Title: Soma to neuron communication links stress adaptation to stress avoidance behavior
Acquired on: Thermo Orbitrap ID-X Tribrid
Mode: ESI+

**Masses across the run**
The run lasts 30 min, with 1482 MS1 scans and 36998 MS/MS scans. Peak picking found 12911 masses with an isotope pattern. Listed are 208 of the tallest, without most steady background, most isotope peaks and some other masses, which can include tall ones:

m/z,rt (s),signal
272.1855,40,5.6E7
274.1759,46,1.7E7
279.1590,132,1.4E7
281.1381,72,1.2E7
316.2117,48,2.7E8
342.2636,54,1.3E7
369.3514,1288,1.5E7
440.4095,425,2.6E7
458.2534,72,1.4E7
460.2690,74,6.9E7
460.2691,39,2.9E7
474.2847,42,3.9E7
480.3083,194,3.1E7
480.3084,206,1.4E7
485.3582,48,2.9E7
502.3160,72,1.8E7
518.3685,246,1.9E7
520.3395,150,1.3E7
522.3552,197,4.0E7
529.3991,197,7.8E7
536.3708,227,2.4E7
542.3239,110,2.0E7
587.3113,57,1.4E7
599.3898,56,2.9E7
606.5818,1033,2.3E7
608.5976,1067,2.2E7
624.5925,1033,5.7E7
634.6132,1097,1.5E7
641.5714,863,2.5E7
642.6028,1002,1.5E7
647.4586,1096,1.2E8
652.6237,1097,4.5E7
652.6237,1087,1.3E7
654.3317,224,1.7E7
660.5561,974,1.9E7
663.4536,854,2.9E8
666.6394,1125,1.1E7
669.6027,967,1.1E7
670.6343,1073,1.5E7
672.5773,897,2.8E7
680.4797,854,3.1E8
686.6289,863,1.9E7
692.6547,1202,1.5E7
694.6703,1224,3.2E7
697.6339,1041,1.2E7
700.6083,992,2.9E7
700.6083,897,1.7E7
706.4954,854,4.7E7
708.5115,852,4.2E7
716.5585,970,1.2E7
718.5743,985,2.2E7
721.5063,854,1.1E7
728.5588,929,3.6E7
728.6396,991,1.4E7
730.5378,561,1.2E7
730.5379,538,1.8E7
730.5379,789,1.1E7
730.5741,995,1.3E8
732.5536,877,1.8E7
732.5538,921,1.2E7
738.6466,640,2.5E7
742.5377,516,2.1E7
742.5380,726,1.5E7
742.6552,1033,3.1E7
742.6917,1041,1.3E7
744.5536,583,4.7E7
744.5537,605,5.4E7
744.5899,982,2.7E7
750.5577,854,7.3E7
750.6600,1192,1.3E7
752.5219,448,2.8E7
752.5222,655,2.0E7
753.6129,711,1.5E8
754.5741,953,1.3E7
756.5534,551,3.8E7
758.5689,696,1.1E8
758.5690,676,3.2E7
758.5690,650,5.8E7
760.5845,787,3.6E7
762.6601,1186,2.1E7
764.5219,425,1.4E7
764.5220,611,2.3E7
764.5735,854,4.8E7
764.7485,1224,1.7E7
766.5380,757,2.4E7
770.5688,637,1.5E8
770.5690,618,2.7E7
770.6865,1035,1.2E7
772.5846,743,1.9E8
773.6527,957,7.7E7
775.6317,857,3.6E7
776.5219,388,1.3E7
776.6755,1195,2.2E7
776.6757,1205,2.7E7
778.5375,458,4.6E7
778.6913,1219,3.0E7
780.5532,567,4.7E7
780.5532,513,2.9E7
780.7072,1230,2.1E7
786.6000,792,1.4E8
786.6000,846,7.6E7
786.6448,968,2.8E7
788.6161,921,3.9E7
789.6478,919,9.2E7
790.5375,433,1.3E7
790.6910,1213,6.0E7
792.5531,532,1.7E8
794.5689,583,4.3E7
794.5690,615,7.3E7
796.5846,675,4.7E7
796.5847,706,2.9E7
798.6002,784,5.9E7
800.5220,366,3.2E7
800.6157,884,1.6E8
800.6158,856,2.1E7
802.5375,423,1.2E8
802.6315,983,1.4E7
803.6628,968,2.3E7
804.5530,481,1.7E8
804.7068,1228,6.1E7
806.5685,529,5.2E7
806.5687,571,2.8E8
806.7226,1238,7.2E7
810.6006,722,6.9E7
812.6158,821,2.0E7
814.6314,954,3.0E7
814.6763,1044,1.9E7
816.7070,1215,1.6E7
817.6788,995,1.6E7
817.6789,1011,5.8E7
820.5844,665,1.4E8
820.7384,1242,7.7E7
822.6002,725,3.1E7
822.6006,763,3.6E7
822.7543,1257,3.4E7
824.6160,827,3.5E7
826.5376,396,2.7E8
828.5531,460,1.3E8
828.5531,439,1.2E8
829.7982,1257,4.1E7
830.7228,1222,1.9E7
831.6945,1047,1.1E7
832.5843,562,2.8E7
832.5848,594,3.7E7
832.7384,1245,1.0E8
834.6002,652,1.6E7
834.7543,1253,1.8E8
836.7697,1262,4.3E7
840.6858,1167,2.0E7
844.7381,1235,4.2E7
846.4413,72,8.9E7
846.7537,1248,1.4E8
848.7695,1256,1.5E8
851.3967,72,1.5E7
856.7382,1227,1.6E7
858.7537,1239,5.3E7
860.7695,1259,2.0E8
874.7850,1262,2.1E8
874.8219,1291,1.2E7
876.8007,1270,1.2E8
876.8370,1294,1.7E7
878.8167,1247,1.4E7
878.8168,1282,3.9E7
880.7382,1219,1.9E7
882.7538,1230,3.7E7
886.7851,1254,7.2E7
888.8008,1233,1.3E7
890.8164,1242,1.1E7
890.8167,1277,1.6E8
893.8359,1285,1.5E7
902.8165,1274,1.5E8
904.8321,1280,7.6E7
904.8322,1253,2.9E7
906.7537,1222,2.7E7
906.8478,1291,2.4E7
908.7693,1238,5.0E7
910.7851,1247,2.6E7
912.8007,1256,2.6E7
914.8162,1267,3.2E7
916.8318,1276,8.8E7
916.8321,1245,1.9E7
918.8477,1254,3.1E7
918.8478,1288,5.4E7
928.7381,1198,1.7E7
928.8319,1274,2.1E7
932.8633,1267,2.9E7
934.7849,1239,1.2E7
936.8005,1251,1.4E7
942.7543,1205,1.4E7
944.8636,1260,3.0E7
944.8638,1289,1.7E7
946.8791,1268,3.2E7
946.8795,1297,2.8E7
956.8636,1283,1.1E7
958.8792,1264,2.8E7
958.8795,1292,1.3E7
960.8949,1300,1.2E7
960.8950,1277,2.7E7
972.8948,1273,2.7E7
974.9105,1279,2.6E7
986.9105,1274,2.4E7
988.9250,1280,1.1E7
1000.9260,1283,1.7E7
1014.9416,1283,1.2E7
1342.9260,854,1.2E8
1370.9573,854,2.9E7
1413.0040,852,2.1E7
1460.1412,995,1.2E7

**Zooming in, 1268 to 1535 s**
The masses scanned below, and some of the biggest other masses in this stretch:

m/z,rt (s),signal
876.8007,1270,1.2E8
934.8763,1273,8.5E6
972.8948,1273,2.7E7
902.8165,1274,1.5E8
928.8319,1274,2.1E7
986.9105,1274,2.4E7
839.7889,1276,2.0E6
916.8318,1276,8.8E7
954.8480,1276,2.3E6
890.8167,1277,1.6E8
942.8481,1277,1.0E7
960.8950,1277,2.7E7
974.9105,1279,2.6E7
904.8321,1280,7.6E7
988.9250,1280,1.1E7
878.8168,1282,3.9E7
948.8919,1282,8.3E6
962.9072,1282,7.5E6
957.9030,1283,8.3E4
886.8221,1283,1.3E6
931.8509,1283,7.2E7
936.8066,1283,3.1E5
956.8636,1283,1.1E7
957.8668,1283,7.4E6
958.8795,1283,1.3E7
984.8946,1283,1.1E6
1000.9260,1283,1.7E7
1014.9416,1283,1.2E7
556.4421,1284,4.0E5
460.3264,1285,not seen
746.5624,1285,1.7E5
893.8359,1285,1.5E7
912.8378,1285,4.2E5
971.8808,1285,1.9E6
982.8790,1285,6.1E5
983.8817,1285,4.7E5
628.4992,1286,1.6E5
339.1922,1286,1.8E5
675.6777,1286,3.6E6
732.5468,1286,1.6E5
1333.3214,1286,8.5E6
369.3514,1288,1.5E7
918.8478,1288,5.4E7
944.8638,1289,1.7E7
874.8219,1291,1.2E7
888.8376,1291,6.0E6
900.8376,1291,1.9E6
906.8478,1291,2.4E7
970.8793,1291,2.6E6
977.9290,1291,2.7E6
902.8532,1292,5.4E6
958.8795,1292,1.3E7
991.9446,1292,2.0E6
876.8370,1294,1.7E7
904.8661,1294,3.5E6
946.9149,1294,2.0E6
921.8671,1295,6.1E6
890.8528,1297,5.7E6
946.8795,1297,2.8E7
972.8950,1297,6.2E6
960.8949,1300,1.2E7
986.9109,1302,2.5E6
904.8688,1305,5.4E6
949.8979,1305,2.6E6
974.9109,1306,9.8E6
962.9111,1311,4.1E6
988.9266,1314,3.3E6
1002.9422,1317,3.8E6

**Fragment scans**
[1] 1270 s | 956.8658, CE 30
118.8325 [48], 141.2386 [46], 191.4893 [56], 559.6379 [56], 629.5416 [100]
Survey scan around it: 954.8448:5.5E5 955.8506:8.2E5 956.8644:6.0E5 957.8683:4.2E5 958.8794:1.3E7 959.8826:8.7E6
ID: The ion is C61H114NO6+. This scan alone may not settle the call.

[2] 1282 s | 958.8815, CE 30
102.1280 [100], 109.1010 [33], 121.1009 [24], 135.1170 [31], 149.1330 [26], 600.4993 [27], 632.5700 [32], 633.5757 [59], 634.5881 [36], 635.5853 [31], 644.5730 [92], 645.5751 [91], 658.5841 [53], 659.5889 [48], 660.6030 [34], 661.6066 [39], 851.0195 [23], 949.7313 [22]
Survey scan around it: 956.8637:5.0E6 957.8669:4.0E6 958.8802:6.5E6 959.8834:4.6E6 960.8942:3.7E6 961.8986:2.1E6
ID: The ion is C61H116NO6+. This scan alone may not settle the call.

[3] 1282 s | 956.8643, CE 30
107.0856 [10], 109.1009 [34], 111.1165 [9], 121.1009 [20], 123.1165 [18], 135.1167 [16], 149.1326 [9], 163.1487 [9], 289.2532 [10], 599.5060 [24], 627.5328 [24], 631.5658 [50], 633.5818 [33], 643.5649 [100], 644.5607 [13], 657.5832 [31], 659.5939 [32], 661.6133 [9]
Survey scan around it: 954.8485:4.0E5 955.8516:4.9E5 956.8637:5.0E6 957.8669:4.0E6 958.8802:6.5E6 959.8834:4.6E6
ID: Lipid: TG 58:4 (C61H110O6, [M+NH4]+).
Peak assignments: 107.0856 = C8H11+ | 109.1009 = C8H13+ | 111.1165 = C8H15+ | 121.1009 = C9H13+ | 123.1165 = C9H15+ | 135.1167 = C10H15+ | 149.1326 = C11H17+ | 163.1487 = C12H19+ | 627.5328 = C41H71O4+ | 631.5658 = C41H75O4+ | 633.5818 = C41H77O4+ | 643.5649 = C42H75O4+ | 644.5607 = C41H74NO4+ | 661.6133 = C43H81O4+

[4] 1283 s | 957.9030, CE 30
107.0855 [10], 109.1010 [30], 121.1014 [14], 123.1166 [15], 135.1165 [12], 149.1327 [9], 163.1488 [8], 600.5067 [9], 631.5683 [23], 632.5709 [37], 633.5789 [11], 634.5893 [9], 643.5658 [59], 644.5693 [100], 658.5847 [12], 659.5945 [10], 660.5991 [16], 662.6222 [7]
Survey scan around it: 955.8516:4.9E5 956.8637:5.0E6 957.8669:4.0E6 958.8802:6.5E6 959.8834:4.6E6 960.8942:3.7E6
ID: Small ions: 135.1165 C10H15+, 123.1166 C9H15+, 121.1014 C9H13+, 109.1010 C8H13+, 107.0855 C8H11+. No formula scored well. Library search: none. The spectrum may be mixed.

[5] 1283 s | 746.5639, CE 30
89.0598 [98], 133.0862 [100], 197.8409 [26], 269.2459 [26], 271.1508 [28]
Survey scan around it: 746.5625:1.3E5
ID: Ion C37H80NO13+, likely [M+NH4]+ of C37H76O13; structure open. This scan alone may not settle the call.
Ranked candidates for C37H76O13 [M+NH4]+: 0.20 CCCCCCCCCCCCCOCCOCCOCCOCCOCCOCCOCCOCCOCCOCCOCCOCCO | 0.80 something else
Peak assignments: 89.0598 = C4H9O2+ | 133.0862 = C6H13O3+

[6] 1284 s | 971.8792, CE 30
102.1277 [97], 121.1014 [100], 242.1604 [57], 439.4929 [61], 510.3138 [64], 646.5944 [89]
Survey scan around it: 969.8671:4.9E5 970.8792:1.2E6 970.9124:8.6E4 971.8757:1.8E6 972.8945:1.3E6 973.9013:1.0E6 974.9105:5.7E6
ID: The ion is C62H116NO6+. The selected precursor is its M+1 isotope peak.

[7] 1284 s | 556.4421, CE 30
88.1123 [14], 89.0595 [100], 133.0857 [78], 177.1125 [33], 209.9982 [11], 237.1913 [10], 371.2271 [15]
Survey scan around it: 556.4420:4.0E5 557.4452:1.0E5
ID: [M+NH4]+ of C28H58O9; probably Octaethylene glycol monododecyl ether, CCCCCCCCCCCCOCCOCCOCCOCCOCCOCCOCCOCCO or a near isomer. Class: Organooxygen compounds.
Peak assignments: 89.0595 = C4H9O2+ | 133.0857 = C6H13O3+ | 177.1125 = C8H17O4+ | 371.2271 = C16H35O9+

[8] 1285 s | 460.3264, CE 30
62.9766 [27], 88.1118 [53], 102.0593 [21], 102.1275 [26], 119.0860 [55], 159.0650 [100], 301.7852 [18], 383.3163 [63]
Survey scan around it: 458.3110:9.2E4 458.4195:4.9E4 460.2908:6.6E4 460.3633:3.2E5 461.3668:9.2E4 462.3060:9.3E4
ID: Small ions: 159.0650 C7H11O4+, 102.1275 C6H16N+, 88.1118 C5H14N+. No formula scored well. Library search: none.

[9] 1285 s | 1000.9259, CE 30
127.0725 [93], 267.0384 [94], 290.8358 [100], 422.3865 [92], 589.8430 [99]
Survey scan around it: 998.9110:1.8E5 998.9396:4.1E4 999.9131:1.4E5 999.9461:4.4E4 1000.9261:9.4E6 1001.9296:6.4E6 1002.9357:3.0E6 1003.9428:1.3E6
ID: Tentative composition C64H122NO6+. This scan alone may not settle the call. Some main peaks are unassigned, so the spectrum may be mixed.

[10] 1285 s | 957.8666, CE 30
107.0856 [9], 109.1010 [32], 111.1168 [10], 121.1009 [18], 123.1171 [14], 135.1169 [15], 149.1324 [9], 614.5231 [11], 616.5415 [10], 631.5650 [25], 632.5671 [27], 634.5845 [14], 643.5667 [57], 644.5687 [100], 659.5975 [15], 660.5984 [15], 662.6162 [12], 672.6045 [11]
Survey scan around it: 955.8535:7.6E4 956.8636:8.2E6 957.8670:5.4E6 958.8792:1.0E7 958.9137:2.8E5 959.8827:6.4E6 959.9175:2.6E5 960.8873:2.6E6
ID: The ion is C61H114NO6+. The selected precursor is its M+1 isotope peak.

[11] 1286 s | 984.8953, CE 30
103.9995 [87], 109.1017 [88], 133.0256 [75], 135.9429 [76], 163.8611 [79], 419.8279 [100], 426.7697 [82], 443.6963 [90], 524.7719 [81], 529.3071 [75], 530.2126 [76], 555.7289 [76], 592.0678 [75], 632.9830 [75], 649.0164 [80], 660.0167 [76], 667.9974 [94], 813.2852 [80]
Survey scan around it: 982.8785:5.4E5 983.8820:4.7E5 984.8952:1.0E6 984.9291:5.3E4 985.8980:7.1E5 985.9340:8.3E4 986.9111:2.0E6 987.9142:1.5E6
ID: Tentative composition C63H118NO6+. Some main peaks are unassigned, so the spectrum may be mixed.

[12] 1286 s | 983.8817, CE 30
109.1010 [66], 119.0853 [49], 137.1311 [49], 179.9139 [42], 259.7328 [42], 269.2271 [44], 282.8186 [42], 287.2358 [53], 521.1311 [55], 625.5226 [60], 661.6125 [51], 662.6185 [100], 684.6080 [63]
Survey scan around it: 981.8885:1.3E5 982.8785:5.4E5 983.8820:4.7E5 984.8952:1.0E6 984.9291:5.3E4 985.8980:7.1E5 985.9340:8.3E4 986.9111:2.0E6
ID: The ion is C63H116NO6+. The selected precursor is its M+1 isotope peak.

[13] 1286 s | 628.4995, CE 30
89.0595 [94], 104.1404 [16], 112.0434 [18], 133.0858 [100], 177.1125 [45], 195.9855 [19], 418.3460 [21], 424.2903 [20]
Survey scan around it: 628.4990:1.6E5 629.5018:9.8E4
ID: [M+NH4]+ of C32H66O10; a weak lead is CCCCCCCCCCCCCCOCCOCCOCCOCCOCCOCCOCCOCCOCCO or something close to it. Class: Organooxygen compounds.
Peak assignments: 89.0595 = C4H9O2+ | 133.0858 = C6H13O3+ | 177.1125 = C8H17O4+

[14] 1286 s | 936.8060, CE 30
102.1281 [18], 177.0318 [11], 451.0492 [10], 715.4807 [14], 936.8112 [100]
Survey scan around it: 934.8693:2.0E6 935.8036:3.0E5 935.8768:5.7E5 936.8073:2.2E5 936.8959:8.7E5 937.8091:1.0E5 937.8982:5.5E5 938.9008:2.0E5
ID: Tentative composition C59H108NaO6+. The selected precursor is its M+1 isotope peak. The spectrum may be mixed.

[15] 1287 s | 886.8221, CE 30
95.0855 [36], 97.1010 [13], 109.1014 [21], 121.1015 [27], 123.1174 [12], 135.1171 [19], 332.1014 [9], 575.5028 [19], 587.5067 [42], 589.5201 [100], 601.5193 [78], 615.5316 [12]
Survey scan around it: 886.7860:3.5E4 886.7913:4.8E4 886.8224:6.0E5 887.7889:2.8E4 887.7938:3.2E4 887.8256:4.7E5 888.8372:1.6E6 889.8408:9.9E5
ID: The ion is C57H108NO5+. Class: Glycerolipids.
Peak assignments: 95.0855 = C7H11+ | 97.1010 = C7H13+ | 109.1014 = C8H13+ | 121.1015 = C9H13+ | 123.1174 = C9H15+ | 135.1171 = C10H15+ | 575.5028 = C37H67O4+ | 601.5193 = C39H69O4+

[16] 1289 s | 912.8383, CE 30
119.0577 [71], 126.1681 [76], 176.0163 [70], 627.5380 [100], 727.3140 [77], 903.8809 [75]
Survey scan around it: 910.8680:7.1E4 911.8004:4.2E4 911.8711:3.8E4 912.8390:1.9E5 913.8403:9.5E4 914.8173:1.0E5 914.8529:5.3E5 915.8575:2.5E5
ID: Tentative composition C59H110NO5+. This scan alone may not settle the call. Some main peaks are unassigned, so the spectrum may be mixed.

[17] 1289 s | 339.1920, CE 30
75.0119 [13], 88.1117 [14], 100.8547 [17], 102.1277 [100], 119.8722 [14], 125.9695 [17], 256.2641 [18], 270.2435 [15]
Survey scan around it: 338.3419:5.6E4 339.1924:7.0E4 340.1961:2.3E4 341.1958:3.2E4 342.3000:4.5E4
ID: Small ions: 102.1277 C6H16N+, 88.1117 C5H14N+. Formula candidates: C18H31N2S2+, score 0.16; C17H27N2O5+, score 0.09. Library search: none.

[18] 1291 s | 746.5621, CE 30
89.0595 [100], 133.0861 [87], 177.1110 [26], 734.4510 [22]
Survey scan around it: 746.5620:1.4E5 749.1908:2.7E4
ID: Ion C37H80NO13+, likely [M+NH4]+ of C37H76O13; structure open. Class: Organooxygen compounds.
Ranked candidates for C37H76O13 [M+NH4]+: 0.46 CCCCCCCCCCCCCOCCOCCOCCOCCOCCOCCOCCOCCOCCOCCOCCOCCO | 0.04 CC(C)CCCCCCCCCCOCCOCCOCCOCCOCCOCCOCCOCCOCCOCCOCCOCCO | 0.50 something else
Peak assignments: 89.0595 = C4H9O2+ | 133.0861 = C6H13O3+ | 177.1110 = C8H17O4+

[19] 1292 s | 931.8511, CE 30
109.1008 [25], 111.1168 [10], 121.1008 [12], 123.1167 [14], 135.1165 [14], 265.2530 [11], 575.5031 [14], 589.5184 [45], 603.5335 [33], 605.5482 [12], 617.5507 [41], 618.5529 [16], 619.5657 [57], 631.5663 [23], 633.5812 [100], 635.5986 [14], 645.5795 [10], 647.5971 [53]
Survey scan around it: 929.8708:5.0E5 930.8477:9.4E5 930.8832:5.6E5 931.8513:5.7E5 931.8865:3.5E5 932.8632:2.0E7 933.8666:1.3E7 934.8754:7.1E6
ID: Tentative composition C59H112NO6+.

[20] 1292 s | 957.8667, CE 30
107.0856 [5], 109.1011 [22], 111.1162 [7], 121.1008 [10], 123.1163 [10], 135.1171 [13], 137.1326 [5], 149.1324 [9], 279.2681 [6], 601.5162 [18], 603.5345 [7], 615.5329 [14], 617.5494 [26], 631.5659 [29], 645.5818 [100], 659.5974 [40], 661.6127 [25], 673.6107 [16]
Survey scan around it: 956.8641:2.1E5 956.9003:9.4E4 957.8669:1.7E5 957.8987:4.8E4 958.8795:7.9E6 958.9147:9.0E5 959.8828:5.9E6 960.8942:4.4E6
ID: Tentative composition C61H114NO6+.

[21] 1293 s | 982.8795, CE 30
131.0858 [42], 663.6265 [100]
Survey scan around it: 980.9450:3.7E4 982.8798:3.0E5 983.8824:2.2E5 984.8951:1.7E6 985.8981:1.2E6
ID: Ion C63H116NO6+, likely [M+NH4]+ of C63H112O6; structure open. This scan alone may not settle the call.
Peak assignments: 131.0858 = C10H11+ | 663.6265 = C43H83O4+

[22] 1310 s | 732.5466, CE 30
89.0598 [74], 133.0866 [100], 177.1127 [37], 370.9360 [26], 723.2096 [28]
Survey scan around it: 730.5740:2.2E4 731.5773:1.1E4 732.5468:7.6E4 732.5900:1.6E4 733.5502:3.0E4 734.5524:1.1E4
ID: Ion C36H78NO13+, likely [M+NH4]+ of C36H74O13; structure open. Class: Organooxygen compounds.
Ranked candidates for C36H74O13 [M+NH4]+: 0.45 CCCCCCCCCCCCOCCOCCOCCOCCOCCOCCOCCOCCOCCOCCOCCOCCO | 0.07 CCCCCCCOCCOCCOCCOCCOCCOCCOCCOCCOCCOCCOCCOCCOCCCCC | 0.48 something else
Peak assignments: 89.0598 = C4H9O2+ | 133.0866 = C6H13O3+ | 177.1127 = C8H17O4+

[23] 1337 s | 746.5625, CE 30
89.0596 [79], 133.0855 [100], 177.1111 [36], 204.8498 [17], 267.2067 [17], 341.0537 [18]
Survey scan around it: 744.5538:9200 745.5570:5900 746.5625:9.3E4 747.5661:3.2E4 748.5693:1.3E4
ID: Ion C37H80NO13+, likely [M+NH4]+ of C37H76O13; structure open. Class: Organooxygen compounds.
Ranked candidates for C37H76O13 [M+NH4]+: 0.46 CCCCCCCCCCCCCOCCOCCOCCOCCOCCOCCOCCOCCOCCOCCOCCOCCO | 0.04 CC(C)CCCCCCCCCCOCCOCCOCCOCCOCCOCCOCCOCCOCCOCCOCCOCCO | 0.50 something else
Peak assignments: 89.0596 = C4H9O2+ | 133.0855 = C6H13O3+ | 177.1111 = C8H17O4+

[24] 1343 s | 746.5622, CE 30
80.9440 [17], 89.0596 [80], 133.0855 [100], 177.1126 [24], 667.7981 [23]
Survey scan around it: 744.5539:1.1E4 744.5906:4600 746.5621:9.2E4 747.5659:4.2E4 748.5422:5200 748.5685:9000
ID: Ion C37H80NO13+, likely [M+NH4]+ of C37H76O13; structure open. Class: Organooxygen compounds.
Ranked candidates for C37H76O13 [M+NH4]+: 0.22 CCCCCCCCCCCCCOCCOCCOCCOCCOCCOCCOCCOCCOCCOCCOCCOCCO | 0.03 CC(C)CCCCCCCCCCOCCOCCOCCOCCOCCOCCOCCOCCOCCOCCOCCOCCO | 0.75 something else
Peak assignments: 89.0596 = C4H9O2+ | 133.0855 = C6H13O3+ | 177.1126 = C8H17O4+

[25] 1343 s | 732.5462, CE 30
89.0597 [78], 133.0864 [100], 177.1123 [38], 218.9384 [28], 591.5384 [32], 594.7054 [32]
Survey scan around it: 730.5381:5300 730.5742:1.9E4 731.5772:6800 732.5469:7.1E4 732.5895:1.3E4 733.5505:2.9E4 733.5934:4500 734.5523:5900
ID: Ion C36H78NO13+, likely [M+NH4]+ of C36H74O13; structure open. Class: Organooxygen compounds.
Ranked candidates for C36H74O13 [M+NH4]+: 0.46 CCCCCCCCCCCCOCCOCCOCCOCCOCCOCCOCCOCCOCCOCCOCCOCCO | 0.54 something else
Peak assignments: 89.0597 = C4H9O2+ | 133.0864 = C6H13O3+ | 177.1123 = C8H17O4+

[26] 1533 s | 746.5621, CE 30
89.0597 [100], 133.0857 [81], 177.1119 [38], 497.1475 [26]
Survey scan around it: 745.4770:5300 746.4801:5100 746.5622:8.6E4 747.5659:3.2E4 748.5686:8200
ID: [M+NH4]+ of C37H76O13; a weak lead is CCCCCCCCCCCCCOCCOCCOCCOCCOCCOCCOCCOCCOCCOCCOCCOCCO or something close to it. Class: Organooxygen compounds.
Peak assignments: 89.0597 = C4H9O2+ | 133.0857 = C6H13O3+ | 177.1119 = C8H17O4+

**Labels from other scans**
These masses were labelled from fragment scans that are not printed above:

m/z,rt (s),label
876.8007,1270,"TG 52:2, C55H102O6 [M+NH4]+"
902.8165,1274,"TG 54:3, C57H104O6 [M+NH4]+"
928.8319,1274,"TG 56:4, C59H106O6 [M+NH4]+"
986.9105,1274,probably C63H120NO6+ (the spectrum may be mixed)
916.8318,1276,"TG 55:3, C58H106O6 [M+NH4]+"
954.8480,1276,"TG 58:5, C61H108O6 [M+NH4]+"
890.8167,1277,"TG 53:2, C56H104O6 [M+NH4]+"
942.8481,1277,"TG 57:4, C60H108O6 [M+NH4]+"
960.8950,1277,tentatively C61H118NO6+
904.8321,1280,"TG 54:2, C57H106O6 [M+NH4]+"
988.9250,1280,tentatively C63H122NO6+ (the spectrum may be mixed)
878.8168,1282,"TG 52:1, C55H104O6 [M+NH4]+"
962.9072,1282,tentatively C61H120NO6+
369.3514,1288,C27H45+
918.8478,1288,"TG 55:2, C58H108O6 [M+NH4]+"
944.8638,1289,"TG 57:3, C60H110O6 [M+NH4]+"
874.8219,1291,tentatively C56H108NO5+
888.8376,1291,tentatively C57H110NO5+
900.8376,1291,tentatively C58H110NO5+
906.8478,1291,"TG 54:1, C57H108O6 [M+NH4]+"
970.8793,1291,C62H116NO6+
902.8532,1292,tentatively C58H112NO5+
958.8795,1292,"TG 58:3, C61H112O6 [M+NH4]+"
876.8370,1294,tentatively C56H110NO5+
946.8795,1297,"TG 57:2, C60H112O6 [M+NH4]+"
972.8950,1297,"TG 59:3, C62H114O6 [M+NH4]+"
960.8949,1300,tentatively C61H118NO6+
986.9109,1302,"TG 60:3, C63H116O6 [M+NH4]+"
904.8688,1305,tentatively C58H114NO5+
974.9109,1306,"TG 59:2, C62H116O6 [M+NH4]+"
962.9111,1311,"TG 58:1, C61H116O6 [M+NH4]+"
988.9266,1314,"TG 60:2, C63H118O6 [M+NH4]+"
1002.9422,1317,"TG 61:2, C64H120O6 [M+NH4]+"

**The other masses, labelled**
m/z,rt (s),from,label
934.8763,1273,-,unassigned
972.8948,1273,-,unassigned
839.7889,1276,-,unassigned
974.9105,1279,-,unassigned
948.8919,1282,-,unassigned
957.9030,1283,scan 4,unassigned
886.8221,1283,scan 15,C57H108NO5+
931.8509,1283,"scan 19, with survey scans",probably an isotope peak of 930.8477
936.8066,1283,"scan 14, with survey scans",probably an isotope peak of 935.8031
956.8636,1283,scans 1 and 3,"TG 58:4, C61H110O6 [M+NH4]+"
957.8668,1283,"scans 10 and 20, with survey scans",probably an isotope peak of 956.8636
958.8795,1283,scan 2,probably C61H116NO6+
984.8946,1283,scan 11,tentatively C63H118NO6+ (the spectrum may be mixed)
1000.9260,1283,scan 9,tentatively C64H122NO6+ (the spectrum may be mixed)
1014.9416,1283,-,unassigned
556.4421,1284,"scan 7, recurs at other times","likely Octaethylene glycol monododecyl ether or an isomer, C28H58O9 [M+NH4]+, usually a lab contaminant (perhaps background, or a peak's tail)"
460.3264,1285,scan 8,unassigned
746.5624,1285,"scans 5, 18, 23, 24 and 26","tentatively CCCCCCCCCCCCCOCCOCCOCCOCCOCCOCCOCCOCCOCCOCCOCCOCCO or an isomer, C37H76O13 [M+NH4]+, usually a lab contaminant"
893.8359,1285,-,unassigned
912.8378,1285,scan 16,tentatively C59H110NO5+ (the spectrum may be mixed)
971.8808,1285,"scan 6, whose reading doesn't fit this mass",unassigned
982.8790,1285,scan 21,probably C63H112O6 [M+NH4]+
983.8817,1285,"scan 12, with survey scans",probably an isotope peak of 982.8790
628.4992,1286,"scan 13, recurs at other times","tentatively CCCCCCCCCCCCCCOCCOCCOCCOCCOCCOCCOCCOCCOCCO or an isomer, C32H66O10 [M+NH4]+, usually a lab contaminant (perhaps background, or a peak's tail)"
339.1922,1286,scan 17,unassigned
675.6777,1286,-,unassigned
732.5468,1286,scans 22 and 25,probably C36H74O13 [M+NH4]+
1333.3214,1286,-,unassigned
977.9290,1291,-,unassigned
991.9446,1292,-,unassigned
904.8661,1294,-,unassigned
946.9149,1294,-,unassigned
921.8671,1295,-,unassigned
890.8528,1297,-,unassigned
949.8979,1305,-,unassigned